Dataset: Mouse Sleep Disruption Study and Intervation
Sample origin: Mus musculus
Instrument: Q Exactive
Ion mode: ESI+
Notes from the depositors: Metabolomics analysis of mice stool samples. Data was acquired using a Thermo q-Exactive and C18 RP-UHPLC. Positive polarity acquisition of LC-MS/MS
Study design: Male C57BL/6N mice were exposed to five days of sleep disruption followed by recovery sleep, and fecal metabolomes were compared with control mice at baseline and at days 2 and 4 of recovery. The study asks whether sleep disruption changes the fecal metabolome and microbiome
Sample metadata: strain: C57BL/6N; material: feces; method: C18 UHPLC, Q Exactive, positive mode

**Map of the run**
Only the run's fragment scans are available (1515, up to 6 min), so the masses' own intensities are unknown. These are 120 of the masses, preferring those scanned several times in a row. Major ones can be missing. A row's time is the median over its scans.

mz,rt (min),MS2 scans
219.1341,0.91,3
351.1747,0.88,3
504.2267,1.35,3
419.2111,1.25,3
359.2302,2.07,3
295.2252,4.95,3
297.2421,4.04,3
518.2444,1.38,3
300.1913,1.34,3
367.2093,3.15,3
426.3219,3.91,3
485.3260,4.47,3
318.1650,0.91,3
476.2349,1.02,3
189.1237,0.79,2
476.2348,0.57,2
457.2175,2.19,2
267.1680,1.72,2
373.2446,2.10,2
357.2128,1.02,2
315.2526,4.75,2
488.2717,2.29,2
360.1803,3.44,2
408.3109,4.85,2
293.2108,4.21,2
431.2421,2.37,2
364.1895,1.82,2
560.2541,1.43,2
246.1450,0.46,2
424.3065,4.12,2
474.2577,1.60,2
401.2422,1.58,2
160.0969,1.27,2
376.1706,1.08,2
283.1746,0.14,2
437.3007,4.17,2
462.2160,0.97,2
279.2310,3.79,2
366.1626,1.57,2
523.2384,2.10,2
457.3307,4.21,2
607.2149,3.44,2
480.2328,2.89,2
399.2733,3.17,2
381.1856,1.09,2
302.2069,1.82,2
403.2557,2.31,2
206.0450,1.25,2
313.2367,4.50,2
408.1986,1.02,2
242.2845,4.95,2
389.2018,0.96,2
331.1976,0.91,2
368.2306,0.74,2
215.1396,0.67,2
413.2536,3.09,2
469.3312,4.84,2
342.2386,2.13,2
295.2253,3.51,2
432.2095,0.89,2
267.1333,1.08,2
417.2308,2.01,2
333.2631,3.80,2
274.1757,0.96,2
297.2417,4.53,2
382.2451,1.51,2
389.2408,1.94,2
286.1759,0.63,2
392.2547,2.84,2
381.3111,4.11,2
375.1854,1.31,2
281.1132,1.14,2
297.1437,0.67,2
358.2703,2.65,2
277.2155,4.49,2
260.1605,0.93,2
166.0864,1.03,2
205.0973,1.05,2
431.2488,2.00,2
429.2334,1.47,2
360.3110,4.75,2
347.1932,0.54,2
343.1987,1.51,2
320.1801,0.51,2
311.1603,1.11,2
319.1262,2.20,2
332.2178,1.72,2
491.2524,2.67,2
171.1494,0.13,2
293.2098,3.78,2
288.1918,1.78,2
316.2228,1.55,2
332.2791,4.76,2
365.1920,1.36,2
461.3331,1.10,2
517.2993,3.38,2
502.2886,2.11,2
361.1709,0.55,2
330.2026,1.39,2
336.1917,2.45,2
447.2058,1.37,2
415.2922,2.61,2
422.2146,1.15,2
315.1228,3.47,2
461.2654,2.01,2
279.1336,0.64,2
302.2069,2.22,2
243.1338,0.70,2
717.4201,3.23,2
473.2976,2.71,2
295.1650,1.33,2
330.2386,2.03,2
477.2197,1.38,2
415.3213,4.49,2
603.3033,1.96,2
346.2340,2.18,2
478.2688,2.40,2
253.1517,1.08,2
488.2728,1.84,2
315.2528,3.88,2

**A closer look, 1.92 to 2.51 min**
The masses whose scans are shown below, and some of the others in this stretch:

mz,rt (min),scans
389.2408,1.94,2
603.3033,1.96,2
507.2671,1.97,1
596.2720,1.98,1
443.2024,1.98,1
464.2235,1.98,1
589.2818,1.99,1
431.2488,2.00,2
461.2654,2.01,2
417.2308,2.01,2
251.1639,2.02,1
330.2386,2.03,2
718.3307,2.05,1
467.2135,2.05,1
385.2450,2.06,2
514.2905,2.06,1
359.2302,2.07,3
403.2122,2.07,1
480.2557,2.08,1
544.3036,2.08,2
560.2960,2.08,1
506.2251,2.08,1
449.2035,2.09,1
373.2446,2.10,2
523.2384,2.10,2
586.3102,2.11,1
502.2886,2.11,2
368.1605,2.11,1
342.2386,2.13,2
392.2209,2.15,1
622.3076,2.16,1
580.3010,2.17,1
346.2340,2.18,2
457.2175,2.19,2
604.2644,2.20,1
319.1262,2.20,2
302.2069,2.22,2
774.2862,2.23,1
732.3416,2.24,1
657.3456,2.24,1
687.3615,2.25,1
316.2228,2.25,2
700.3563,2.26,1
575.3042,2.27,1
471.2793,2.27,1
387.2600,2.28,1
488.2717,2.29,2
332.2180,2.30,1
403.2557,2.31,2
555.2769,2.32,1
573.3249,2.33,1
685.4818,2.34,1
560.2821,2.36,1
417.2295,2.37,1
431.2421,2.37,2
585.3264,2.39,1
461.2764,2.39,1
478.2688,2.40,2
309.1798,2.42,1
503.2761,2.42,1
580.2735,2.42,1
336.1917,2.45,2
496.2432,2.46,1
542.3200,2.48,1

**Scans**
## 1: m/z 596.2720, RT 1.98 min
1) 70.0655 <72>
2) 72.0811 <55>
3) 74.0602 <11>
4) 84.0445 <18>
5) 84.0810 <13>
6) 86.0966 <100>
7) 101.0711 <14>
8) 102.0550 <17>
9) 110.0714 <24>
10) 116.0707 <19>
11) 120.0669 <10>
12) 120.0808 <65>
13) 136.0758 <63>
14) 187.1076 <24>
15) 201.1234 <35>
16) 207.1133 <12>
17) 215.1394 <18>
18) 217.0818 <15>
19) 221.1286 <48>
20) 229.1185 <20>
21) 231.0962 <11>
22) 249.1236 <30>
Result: By mass alone: 116.0707 C5H10NO2+, 102.0550 C4H8NO2+, 101.0711 C4H9N2O+, 86.0966 C5H12N+, 84.0810 C5H10N+, 84.0445 C4H6NO+, 74.0602 C3H8NO+, 72.0811 C4H10N+, 70.0655 C4H8N+.

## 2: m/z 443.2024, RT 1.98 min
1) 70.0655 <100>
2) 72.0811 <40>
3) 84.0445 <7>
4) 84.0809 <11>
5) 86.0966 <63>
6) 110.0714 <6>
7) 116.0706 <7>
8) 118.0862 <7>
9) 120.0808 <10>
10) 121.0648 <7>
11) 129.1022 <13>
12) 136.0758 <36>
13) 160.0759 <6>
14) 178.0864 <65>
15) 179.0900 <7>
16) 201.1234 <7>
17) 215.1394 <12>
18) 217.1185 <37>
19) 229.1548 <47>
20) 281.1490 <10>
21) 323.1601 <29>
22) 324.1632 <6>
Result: Best ion formula, uncertain: C20H31N2O9+. This ion alone may not settle the call.
Peak formulas, by exact mass:
70.0655 = C4H8N+
72.0811 = C4H10N+
84.0445 = C4H6NO+
84.0809 = C5H10N+
86.0966 = C5H12N+
116.0706 = C5H10NO2+
118.0862 = C5H12NO2+
121.0648 = C8H9O+
129.1022 = C6H13N2O+
136.0758 = C8H10NO+
160.0759 = C10H10NO+
178.0864 = C10H12NO2+
201.1234 = C9H17N2O3+
215.1394 = C10H19N2O3+
217.1185 = C9H17N2O4+
229.1548 = C11H21N2O3+
281.1490 = C14H21N2O4+
323.1601 = C16H23N2O5+

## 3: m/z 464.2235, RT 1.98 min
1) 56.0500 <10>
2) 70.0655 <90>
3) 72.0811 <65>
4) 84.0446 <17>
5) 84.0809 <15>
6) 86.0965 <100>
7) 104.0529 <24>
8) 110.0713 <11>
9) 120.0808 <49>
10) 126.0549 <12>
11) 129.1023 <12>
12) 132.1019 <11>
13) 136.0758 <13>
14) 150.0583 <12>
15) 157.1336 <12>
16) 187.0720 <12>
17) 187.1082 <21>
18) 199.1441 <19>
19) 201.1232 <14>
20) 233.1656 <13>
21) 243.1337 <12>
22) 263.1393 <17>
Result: By mass alone: 86.0965 C5H12N+, 84.0809 C5H10N+, 84.0446 C4H6NO+, 72.0811 C4H10N+, 70.0655 C4H8N+, 56.0500 C3H6N+.

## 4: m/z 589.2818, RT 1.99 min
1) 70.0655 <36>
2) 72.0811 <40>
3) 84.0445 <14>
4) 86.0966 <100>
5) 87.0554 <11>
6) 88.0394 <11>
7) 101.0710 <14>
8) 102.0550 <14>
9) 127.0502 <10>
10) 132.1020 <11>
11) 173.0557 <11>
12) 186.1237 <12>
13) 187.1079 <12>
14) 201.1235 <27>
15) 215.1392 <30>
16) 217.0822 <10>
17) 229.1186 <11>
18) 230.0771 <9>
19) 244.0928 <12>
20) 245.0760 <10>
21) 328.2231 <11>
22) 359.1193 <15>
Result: By mass alone: 173.0557 C6H9N2O4+, 127.0502 C5H7N2O2+, 102.0550 C4H8NO2+, 101.0710 C4H9N2O+, 88.0394 C3H6NO2+, 87.0554 C3H7N2O+, 86.0966 C5H12N+, 84.0445 C4H6NO+, 72.0811 C4H10N+, 70.0655 C4H8N+. Formula candidates: C23H45N2O15+ 0.13.

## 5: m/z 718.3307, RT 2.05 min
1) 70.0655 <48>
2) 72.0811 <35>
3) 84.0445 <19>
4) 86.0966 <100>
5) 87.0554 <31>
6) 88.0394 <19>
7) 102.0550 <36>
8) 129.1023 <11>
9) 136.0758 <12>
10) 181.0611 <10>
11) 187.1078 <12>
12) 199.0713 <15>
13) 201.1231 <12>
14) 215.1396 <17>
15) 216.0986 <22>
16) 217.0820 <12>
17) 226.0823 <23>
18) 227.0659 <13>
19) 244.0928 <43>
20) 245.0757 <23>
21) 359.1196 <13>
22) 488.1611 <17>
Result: By mass alone: 102.0550 C4H8NO2+, 88.0394 C3H6NO2+, 87.0554 C3H7N2O+, 86.0966 C5H12N+, 84.0445 C4H6NO+, 72.0811 C4H10N+, 70.0655 C4H8N+.

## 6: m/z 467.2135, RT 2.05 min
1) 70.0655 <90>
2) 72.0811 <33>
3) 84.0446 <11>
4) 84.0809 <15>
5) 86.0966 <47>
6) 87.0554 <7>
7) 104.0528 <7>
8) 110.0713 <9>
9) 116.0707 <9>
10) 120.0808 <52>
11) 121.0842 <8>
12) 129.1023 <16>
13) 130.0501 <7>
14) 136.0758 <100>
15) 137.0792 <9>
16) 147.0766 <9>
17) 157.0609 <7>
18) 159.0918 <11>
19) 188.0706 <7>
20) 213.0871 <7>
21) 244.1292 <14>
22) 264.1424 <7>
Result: Best ion formula, uncertain: C21H31N4O8+. This ion alone may not settle the call.
Peak formulas, by exact mass:
70.0655 = C4H8N+
72.0811 = C4H10N+
84.0446 = C4H6NO+
84.0809 = C5H10N+
86.0966 = C5H12N+
87.0554 = C3H7N2O+
110.0713 = C5H8N3+
116.0707 = C5H10NO2+
129.1023 = C6H13N2O+
130.0501 = C5H8NO3+
136.0758 = C8H10NO+
147.0766 = C5H11N2O3+
157.0609 = C6H9N2O3+
159.0918 = C10H11N2+
188.0706 = C11H10NO2+
213.0871 = C9H13N2O4+
244.1292 = C10H18N3O4+

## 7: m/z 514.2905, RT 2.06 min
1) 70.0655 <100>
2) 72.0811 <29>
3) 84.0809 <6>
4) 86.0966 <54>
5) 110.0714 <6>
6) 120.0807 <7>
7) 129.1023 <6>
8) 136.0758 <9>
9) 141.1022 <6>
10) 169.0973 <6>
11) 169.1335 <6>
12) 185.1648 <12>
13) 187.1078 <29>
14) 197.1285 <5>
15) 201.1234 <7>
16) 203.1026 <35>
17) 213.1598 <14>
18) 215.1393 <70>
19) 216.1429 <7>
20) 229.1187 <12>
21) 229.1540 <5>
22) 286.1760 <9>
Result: By mass alone: 86.0966 C5H12N+, 84.0809 C5H10N+, 72.0811 C4H10N+, 70.0655 C4H8N+. Formula candidates: C28H40N3O6+ 0.09.

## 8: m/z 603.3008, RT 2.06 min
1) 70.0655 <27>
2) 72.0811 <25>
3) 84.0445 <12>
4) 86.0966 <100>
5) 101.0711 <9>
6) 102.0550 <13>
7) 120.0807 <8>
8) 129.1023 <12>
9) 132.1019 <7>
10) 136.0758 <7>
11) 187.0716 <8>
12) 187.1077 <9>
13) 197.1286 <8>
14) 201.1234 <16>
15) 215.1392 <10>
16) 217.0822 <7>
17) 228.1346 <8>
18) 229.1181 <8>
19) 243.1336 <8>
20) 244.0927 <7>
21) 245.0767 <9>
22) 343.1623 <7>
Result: Best ion formula, uncertain: C25H43N6O11+. The call may need more than this one scan.
Peak formulas, by exact mass:
70.0655 = C4H8N+
72.0811 = C4H10N+
84.0445 = C4H6NO+
86.0966 = C5H12N+
101.0711 = C4H9N2O+
102.0550 = C4H8NO2+
129.1023 = C6H13N2O+
132.1019 = C6H14NO2+
136.0758 = C8H10NO+
187.0716 = C7H11N2O4+
187.1077 = C8H15N2O3+
197.1286 = C10H17N2O2+
201.1234 = C9H17N2O3+
215.1392 = C10H19N2O3+
228.1346 = C10H18N3O3+
229.1181 = C10H17N2O4+
243.1336 = C11H19N2O4+
244.0927 = C9H14N3O5+
245.0767 = C9H13N2O6+
343.1623 = C14H23N4O6+

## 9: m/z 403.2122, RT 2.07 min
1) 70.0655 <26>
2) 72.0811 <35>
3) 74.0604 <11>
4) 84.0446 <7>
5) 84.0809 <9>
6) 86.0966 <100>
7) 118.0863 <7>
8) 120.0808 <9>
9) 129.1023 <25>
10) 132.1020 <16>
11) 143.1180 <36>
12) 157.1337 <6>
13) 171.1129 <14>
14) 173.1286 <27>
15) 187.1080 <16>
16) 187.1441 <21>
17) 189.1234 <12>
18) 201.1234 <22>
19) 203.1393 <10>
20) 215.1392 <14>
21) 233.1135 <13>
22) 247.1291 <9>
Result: By mass alone: 118.0863 C5H12NO2+, 86.0966 C5H12N+, 84.0809 C5H10N+, 84.0446 C4H6NO+, 74.0604 C3H8NO+, 72.0811 C4H10N+, 70.0655 C4H8N+.

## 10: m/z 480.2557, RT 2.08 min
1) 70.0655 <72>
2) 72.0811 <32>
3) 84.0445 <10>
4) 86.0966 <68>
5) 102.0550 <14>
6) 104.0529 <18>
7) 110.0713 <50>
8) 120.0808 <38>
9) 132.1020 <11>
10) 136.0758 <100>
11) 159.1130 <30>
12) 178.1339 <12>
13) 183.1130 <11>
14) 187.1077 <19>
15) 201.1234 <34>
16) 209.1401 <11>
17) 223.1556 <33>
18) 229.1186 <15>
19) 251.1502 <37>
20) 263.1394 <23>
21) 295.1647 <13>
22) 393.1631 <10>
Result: By mass alone: 102.0550 C4H8NO2+, 86.0966 C5H12N+, 84.0445 C4H6NO+, 72.0811 C4H10N+, 70.0655 C4H8N+. Formula candidates: C20H38N3O10+ 0.21.

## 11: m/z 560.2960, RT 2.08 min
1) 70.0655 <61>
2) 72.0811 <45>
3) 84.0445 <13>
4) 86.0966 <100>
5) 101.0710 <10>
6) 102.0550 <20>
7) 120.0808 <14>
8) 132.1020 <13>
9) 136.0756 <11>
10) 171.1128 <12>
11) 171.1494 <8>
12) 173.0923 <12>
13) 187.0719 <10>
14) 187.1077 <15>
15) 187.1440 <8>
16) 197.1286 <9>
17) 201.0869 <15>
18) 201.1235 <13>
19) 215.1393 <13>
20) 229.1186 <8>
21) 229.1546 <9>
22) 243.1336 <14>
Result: Best ion formula, uncertain: C24H42N5O10+. A better scan would help confirm this.
Peak formulas, by exact mass:
70.0655 = C4H8N+
72.0811 = C4H10N+
84.0445 = C4H6NO+
86.0966 = C5H12N+
101.0710 = C4H9N2O+
102.0550 = C4H8NO2+
132.1020 = C6H14NO2+
136.0756 = C8H10NO+
171.1128 = C8H15N2O2+
171.1494 = C9H19N2O+
173.0923 = C7H13N2O3+
187.0719 = C7H11N2O4+
187.1077 = C8H15N2O3+
187.1440 = C9H19N2O2+
197.1286 = C10H17N2O2+
201.0869 = C8H13N2O4+
201.1235 = C9H17N2O3+
215.1393 = C10H19N2O3+
229.1186 = C10H17N2O4+
229.1546 = C11H21N2O3+
243.1336 = C11H19N2O4+

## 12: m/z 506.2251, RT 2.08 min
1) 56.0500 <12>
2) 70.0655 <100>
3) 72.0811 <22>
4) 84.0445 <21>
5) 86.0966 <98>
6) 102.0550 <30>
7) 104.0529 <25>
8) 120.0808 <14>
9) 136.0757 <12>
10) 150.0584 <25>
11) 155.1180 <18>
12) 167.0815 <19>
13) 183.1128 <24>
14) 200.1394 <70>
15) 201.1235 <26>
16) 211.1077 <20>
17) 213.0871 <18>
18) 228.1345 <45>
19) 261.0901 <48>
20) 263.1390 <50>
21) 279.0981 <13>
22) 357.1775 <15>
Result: Best ion formula, uncertain: C20H36N5O8S+. A better scan would help confirm this.
Peak formulas, by exact mass:
56.0500 = C3H6N+
70.0655 = C4H8N+
72.0811 = C4H10N+
84.0445 = C4H6NO+
86.0966 = C5H12N+
102.0550 = C4H8NO2+
104.0529 = C4H10NS+
136.0757 = C8H10NO+
150.0584 = C5H12NO2S+
155.1180 = C8H15N2O+
167.0815 = C8H11N2O2+
183.1128 = C9H15N2O2+
200.1394 = C9H18N3O2+
201.1235 = C9H17N2O3+
211.1077 = C10H15N2O3+
213.0871 = C9H13N2O4+
228.1345 = C10H18N3O3+
263.1390 = C14H19N2O3+
279.0981 = C13H15N2O5+
357.1775 = C15H25N4O6+

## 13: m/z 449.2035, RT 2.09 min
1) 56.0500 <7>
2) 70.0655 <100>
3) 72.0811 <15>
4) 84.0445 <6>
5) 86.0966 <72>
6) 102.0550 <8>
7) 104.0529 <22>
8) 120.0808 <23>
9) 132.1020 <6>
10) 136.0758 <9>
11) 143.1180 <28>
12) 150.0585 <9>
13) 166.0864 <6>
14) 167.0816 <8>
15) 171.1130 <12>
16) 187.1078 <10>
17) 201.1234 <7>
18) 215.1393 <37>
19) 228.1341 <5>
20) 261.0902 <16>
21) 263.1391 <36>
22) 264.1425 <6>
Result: Best ion formula, uncertain: C18H33N4O7S+.
Peak formulas, by exact mass:
56.0500 = C3H6N+
70.0655 = C4H8N+
72.0811 = C4H10N+
84.0445 = C4H6NO+
86.0966 = C5H12N+
102.0550 = C4H8NO2+
104.0529 = C4H10NS+
132.1020 = C6H14NO2+
136.0758 = C8H10NO+
143.1180 = C7H15N2O+
150.0585 = C5H12NO2S+
166.0864 = C9H12NO2+
167.0816 = C8H11N2O2+
171.1130 = C8H15N2O2+
187.1078 = C8H15N2O3+
201.1234 = C9H17N2O3+
215.1393 = C10H19N2O3+
228.1341 = C10H18N3O3+
261.0902 = C10H17N2O4S+
263.1391 = C14H19N2O3+

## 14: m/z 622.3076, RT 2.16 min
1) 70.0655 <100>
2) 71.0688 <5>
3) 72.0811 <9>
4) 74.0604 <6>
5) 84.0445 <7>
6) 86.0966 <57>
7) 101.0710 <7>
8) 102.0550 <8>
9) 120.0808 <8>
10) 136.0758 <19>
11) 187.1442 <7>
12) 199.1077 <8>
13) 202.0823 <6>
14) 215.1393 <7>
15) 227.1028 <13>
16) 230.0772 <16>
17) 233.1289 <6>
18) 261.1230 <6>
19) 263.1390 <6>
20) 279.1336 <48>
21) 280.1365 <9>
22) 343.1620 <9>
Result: [M+H]+ of C29H43N5O10; a weak lead is CCC(C)C(NC(=O)C1CCCN1C(=O)C(Cc1ccc(O)cc1)NC(=O)C(N)C(C)O)C(=O)NC(CCC(=O)O)C(=O)O or something close to it.
Peak formulas, by exact mass:
70.0655 = C4H8N+
72.0811 = C4H10N+
74.0604 = C3H8NO+
84.0445 = C4H6NO+
86.0966 = C5H12N+
101.0710 = C4H9N2O+
102.0550 = C4H8NO2+
136.0758 = C8H10NO+
187.1442 = C9H19N2O2+
199.1077 = C9H15N2O3+
202.0823 = C7H12N3O4+
215.1393 = C10H19N2O3+
227.1028 = C10H15N2O4+
230.0772 = C8H12N3O5+
233.1289 = C13H17N2O2+
261.1230 = C14H17N2O3+
263.1390 = C14H19N2O3+
279.1336 = C14H19N2O4+

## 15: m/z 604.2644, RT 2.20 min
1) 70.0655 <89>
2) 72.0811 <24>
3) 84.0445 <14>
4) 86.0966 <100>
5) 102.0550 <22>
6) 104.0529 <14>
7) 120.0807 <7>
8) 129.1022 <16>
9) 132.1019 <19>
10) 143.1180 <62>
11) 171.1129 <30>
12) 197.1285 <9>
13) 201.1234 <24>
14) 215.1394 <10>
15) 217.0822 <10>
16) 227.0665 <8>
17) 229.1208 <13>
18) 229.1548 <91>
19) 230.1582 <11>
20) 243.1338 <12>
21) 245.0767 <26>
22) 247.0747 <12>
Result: By mass alone: 102.0550 C4H8NO2+, 86.0966 C5H12N+, 84.0445 C4H6NO+, 72.0811 C4H10N+, 70.0655 C4H8N+.

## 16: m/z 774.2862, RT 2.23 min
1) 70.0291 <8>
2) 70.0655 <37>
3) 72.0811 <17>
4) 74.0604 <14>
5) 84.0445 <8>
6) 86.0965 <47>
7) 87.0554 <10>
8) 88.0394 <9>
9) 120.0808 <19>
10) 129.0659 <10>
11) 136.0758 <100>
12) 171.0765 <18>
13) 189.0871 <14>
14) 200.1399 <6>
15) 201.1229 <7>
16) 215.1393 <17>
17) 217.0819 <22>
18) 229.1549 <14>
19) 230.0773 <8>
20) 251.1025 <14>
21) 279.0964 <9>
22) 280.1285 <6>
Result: By mass alone: 171.0765 C7H11N2O3+, 129.0659 C5H9N2O2+, 88.0394 C3H6NO2+, 87.0554 C3H7N2O+, 86.0965 C5H12N+, 84.0445 C4H6NO+, 74.0604 C3H8NO+, 72.0811 C4H10N+, 70.0655 C4H8N+, 70.0291 C3H4NO+.

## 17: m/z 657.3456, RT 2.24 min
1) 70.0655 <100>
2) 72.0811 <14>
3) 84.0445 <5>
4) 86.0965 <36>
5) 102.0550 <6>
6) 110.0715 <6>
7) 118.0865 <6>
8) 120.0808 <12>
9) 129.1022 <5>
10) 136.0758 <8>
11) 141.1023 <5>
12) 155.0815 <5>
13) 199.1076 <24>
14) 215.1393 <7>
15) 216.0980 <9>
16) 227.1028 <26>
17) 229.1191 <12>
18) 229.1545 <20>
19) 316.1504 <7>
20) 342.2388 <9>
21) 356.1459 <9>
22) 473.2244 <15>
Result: Best ion formula, uncertain: C29H49N6O11+.
Peak formulas, by exact mass:
70.0655 = C4H8N+
72.0811 = C4H10N+
84.0445 = C4H6NO+
86.0965 = C5H12N+
102.0550 = C4H8NO2+
110.0715 = C5H8N3+
118.0865 = C5H12NO2+
129.1022 = C6H13N2O+
136.0758 = C8H10NO+
141.1023 = C7H13N2O+
155.0815 = C7H11N2O2+
199.1076 = C9H15N2O3+
215.1393 = C10H19N2O3+
216.0980 = C8H14N3O4+
229.1545 = C11H21N2O3+
316.1504 = C13H22N3O6+
342.2388 = C17H32N3O4+
356.1459 = C15H22N3O7+
473.2244 = C20H33N4O9+

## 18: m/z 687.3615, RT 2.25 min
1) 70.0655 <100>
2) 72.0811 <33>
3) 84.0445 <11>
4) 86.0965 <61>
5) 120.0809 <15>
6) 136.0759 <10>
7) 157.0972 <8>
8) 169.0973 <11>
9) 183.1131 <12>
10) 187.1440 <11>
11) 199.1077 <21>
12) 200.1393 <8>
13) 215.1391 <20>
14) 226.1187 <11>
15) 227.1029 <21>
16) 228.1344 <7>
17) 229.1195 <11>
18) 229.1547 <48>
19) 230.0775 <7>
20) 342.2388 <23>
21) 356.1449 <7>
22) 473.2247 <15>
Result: C30H51N6O12+; most likely C30H50N6O12 as [M+H]+. No structure assigned.
Peak formulas, by exact mass:
70.0655 = C4H8N+
72.0811 = C4H10N+
84.0445 = C4H6NO+
86.0965 = C5H12N+
136.0759 = C8H10NO+
157.0972 = C7H13N2O2+
169.0973 = C8H13N2O2+
183.1131 = C9H15N2O2+
187.1440 = C9H19N2O2+
199.1077 = C9H15N2O3+
200.1393 = C9H18N3O2+
215.1391 = C10H19N2O3+
226.1187 = C10H16N3O3+
228.1344 = C10H18N3O3+
229.1547 = C11H21N2O3+
230.0775 = C8H12N3O5+
342.2388 = C17H32N3O4+
473.2247 = C20H33N4O9+

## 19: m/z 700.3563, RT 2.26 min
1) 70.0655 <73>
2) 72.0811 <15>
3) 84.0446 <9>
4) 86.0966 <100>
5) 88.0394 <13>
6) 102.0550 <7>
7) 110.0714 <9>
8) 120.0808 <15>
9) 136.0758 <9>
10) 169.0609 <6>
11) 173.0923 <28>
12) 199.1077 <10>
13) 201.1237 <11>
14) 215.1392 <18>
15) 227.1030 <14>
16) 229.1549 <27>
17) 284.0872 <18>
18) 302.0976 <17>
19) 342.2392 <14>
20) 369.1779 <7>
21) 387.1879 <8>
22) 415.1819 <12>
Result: By mass alone: 169.0609 C7H9N2O3+, 102.0550 C4H8NO2+, 88.0394 C3H6NO2+, 86.0966 C5H12N+, 84.0446 C4H6NO+, 72.0811 C4H10N+, 70.0655 C4H8N+.

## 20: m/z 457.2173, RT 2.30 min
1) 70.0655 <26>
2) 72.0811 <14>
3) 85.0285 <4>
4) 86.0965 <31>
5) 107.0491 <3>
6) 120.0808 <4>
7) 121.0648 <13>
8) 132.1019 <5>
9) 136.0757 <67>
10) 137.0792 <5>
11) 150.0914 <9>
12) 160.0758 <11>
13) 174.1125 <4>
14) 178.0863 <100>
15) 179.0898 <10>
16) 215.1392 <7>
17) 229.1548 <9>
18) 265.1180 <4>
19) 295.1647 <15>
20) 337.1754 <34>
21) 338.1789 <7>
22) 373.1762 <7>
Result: C21H33N2O9+; most likely C21H32N2O9 as [M+H]+. No structure assigned. Class: Carboxylic acids and derivatives.
Peak formulas, by exact mass:
70.0655 = C4H8N+
72.0811 = C4H10N+
85.0285 = C4H5O2+
86.0965 = C5H12N+
121.0648 = C8H9O+
132.1019 = C6H14NO2+
136.0757 = C8H10NO+
150.0914 = C9H12NO+
160.0758 = C10H10NO+
174.1125 = C8H16NO3+
178.0863 = C10H12NO2+
215.1392 = C10H19N2O3+
229.1548 = C11H21N2O3+
295.1647 = C15H23N2O4+
337.1754 = C17H25N2O5+
373.1762 = C20H25N2O5+

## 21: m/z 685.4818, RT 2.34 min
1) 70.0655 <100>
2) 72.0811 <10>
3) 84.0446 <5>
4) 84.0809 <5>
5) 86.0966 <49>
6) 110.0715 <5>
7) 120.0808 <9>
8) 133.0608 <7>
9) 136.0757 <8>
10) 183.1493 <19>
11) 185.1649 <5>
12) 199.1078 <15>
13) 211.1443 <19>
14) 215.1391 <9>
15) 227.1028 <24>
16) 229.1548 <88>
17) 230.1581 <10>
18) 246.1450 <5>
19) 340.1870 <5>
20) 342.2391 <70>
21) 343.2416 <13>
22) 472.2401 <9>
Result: By mass alone: 86.0966 C5H12N+, 84.0809 C5H10N+, 84.0446 C4H6NO+, 72.0811 C4H10N+, 70.0655 C4H8N+.

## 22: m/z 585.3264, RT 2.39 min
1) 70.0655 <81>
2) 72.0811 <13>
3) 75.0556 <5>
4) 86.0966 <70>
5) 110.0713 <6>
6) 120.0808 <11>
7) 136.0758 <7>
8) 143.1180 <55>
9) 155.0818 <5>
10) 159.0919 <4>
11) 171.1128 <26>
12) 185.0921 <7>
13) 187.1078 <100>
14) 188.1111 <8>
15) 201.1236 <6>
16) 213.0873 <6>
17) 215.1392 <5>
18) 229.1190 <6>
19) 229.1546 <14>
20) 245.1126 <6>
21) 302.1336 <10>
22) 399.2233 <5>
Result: C26H45N6O9+; most likely C26H44N6O9 as [M+H]+. No structure assigned. Class: Polypeptides. A better scan would help confirm this.
Peak formulas, by exact mass:
70.0655 = C4H8N+
72.0811 = C4H10N+
75.0556 = C2H7N2O+
86.0966 = C5H12N+
110.0713 = C5H8N3+
136.0758 = C8H10NO+
143.1180 = C7H15N2O+
155.0818 = C7H11N2O2+
159.0919 = C10H11N2+
171.1128 = C8H15N2O2+
185.0921 = C8H13N2O3+
187.1078 = C8H15N2O3+
201.1236 = C9H17N2O3+
215.1392 = C10H19N2O3+
229.1546 = C11H21N2O3+
245.1126 = C10H17N2O5+
399.2233 = C18H31N4O6+
Chance of each structure for C26H44N6O9 [M+H]+:
CC(C)CC(NC(=O)C1CCCN1C(=O)C(N)CCC(N)=O)C(=O)NC(CCC(=O)O)C(=O)NC(C(=O)O)C(C)C (in silico) 12%
something else 88%

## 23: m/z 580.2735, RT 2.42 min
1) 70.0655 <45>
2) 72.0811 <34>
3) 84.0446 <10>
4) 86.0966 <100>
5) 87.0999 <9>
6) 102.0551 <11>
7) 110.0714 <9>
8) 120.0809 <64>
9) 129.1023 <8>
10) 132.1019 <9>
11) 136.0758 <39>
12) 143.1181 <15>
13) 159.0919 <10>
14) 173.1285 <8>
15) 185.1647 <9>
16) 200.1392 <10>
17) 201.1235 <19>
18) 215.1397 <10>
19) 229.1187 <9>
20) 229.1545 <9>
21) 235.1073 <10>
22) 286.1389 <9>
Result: By mass alone: 159.0919 C10H11N2+, 102.0551 C4H8NO2+, 86.0966 C5H12N+, 84.0446 C4H6NO+, 72.0811 C4H10N+, 70.0655 C4H8N+.

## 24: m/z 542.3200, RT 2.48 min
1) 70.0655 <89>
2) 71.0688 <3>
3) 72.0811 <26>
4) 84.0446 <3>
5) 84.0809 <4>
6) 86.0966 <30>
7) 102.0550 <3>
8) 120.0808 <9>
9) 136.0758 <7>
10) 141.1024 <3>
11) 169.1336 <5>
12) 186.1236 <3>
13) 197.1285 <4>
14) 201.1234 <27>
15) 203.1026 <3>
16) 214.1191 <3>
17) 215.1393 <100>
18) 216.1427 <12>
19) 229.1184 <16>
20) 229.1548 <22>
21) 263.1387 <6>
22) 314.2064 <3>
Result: [M+H]+ of C25H43N5O8; a weak lead is CC(C)CC(N)C(=O)NC(CC(=O)O)C(=O)NC(C(=O)N1CCCC1C(=O)NC(C(=O)O)C(C)C)C(C)C or something close to it.
Peak formulas, by exact mass:
70.0655 = C4H8N+
72.0811 = C4H10N+
86.0966 = C5H12N+
136.0758 = C8H10NO+
169.1336 = C9H17N2O+
201.1234 = C9H17N2O3+
215.1393 = C10H19N2O3+
229.1184 = C10H17N2O4+
229.1548 = C11H21N2O3+
263.1387 = C14H19N2O3+
Chance of each structure for C25H43N5O8 [M+H]+:
CC(C)CC(N)C(=O)NC(CC(=O)O)C(=O)NC(C(=O)N1CCCC1C(=O)NC(C(=O)O)C(C)C)C(C)C 11%
CC(C)CC(NC(=O)C(N)CC(=O)O)C(=O)NC(C(=O)N1CCCC1C(=O)NC(C(=O)O)C(C)C)C(C)C (in silico) 5%
CCC(C)C(NC(=O)C(N)CC(=O)O)C(=O)NC(C(=O)N1CCCC1C(=O)NC(C(=O)O)C(C)C)C(C)C (in silico) 3%
something else 81%

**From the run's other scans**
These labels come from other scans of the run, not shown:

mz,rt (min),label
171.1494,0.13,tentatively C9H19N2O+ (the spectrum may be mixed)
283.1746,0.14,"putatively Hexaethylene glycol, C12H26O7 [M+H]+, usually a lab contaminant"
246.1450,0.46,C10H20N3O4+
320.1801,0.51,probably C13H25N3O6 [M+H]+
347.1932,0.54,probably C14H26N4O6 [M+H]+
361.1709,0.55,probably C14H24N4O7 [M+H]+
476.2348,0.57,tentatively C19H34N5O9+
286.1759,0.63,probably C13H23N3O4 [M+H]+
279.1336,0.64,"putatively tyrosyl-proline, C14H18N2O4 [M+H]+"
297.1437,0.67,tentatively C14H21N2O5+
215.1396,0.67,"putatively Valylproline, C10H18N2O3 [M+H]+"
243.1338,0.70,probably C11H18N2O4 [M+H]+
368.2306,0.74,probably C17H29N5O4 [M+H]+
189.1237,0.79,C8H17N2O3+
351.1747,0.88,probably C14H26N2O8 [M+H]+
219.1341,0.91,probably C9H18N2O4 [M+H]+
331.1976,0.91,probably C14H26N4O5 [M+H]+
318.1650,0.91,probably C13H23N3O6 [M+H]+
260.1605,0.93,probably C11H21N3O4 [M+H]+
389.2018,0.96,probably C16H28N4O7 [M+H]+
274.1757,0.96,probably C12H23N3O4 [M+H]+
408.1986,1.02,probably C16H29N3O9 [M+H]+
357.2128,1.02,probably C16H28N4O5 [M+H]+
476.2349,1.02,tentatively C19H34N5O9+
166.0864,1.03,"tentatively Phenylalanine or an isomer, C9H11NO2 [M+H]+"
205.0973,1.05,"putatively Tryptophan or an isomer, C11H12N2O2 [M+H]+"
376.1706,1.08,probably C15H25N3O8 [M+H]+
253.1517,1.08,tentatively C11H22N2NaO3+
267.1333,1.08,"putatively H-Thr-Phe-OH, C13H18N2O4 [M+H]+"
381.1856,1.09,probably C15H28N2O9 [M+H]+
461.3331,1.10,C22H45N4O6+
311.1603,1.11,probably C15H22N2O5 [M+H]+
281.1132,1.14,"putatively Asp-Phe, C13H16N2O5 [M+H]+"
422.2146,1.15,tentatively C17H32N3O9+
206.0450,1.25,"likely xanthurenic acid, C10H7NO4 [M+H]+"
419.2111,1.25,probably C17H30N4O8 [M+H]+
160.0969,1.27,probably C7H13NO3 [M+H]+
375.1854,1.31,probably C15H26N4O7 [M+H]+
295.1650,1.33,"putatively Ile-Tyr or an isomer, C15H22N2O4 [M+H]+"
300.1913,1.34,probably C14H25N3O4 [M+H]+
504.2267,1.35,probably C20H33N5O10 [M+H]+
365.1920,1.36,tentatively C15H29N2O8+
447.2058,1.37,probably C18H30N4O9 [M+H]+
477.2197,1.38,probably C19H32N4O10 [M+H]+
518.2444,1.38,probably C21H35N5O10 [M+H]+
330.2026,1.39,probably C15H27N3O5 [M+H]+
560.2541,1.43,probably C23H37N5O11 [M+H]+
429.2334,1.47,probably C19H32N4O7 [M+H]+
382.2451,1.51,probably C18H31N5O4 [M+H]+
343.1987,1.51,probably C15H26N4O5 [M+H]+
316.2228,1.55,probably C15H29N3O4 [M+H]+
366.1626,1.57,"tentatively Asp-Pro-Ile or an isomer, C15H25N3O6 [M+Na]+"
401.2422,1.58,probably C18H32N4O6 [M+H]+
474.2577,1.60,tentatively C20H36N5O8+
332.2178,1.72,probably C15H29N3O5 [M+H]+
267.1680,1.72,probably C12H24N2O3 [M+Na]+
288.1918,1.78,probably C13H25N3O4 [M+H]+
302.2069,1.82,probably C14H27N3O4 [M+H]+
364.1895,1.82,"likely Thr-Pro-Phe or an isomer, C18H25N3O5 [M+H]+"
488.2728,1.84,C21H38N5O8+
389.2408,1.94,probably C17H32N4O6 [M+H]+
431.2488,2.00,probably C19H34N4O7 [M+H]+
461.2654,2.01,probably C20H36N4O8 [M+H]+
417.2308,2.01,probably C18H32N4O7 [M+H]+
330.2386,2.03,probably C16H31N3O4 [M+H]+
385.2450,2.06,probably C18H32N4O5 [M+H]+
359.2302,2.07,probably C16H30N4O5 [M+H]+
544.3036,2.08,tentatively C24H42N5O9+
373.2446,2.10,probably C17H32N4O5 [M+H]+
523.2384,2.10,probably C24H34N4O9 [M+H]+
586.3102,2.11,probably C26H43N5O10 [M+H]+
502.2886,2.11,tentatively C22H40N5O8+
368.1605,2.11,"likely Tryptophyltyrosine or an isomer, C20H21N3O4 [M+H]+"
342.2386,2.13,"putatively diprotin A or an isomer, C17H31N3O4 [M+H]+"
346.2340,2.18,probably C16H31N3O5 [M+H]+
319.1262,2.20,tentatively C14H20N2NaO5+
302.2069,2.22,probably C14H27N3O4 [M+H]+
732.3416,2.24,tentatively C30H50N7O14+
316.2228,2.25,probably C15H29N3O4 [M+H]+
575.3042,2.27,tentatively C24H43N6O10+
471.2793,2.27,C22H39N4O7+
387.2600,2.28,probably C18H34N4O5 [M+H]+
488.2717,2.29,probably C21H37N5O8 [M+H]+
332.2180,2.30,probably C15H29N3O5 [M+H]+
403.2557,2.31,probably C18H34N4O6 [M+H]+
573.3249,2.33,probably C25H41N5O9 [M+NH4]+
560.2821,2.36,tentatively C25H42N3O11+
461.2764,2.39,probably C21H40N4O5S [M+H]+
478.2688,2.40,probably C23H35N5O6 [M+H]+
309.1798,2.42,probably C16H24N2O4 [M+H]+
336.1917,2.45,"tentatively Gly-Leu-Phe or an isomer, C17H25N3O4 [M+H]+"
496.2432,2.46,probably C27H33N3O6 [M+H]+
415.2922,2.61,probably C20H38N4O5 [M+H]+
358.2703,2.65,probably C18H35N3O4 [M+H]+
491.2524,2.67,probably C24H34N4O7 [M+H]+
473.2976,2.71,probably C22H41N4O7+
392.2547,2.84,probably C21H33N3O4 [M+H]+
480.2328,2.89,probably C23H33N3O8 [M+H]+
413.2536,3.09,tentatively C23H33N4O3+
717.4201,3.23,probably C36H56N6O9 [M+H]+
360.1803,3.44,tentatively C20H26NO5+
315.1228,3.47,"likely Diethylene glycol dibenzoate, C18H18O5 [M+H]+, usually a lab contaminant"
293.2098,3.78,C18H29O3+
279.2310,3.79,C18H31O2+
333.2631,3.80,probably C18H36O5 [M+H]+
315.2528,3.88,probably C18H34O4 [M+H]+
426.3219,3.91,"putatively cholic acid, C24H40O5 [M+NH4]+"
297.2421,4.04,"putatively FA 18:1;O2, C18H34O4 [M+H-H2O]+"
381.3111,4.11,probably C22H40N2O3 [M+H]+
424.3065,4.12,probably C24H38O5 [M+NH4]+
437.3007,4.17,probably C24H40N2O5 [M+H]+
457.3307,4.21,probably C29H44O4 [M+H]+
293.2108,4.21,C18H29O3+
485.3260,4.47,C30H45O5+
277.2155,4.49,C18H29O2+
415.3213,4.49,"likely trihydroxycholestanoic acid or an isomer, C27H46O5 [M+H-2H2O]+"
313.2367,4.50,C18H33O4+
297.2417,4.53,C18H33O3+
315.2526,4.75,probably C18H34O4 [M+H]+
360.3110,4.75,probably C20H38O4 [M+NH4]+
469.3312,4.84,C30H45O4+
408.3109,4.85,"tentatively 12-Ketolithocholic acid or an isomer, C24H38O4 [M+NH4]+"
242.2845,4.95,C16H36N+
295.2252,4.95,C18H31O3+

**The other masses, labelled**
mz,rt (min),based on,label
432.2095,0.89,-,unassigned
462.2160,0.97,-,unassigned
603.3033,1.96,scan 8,tentatively C25H43N6O11+
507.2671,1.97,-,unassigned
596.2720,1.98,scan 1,unassigned
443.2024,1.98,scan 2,tentatively C20H31N2O9+
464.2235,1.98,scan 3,unassigned
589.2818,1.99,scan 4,unassigned
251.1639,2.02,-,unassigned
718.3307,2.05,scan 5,unassigned
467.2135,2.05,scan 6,tentatively C21H31N4O8+
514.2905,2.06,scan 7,unassigned
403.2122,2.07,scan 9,unassigned
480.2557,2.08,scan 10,unassigned
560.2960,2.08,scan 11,tentatively C24H42N5O10+
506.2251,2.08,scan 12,tentatively C20H36N5O8S+
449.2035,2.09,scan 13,tentatively C18H33N4O7S+
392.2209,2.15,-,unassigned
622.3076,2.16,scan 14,"tentatively CCC(C)C(NC(=O)C1CCCN1C(=O)C(Cc1ccc(O)cc1)NC(=O)C(N)C(C)O)C(=O)NC(CCC(=O)O)C(=O)O or an isomer, C29H43N5O10 [M+H]+"
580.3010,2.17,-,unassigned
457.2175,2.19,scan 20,probably C21H32N2O9 [M+H]+
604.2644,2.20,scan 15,unassigned
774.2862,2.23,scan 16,unassigned
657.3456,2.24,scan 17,tentatively C29H49N6O11+
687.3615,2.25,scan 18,probably C30H50N6O12 [M+H]+
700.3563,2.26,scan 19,unassigned
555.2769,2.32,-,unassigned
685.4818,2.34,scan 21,unassigned
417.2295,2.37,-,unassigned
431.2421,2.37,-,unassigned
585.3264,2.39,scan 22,probably C26H44N6O9 [M+H]+
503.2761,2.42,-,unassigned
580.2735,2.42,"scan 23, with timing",probably [M+K]+ of the molecule that gives 542.3200 (C25H43N5O8)
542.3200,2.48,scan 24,"tentatively CC(C)CC(N)C(=O)NC(CC(=O)O)C(=O)NC(C(=O)N1CCCC1C(=O)NC(C(=O)O)C(C)C)C(C)C or an isomer, C25H43N5O8 [M+H]+"
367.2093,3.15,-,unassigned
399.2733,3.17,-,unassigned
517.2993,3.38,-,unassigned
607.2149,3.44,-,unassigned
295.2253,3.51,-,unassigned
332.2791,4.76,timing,probably [M+NH4]+ of the molecule that gives 315.2526 (C18H34O4)

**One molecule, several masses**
- At 2.48 min, 2 masses probably come from one molecule, tentatively CC(C)CC(N)C(=O)NC(CC(=O)O)C(=O)NC(C(=O)N1CCCC1C(=O)NC(C(=O)O)C(C)C)C(C)C or an isomer (C25H43N5O8): 542.3200 [M+H]+ and 580.2735 [M+K]+.
- At 4.75 min, 2 masses probably come from one molecule, C18H34O4: 315.2526 [M+H]+ and 332.2791 [M+NH4]+.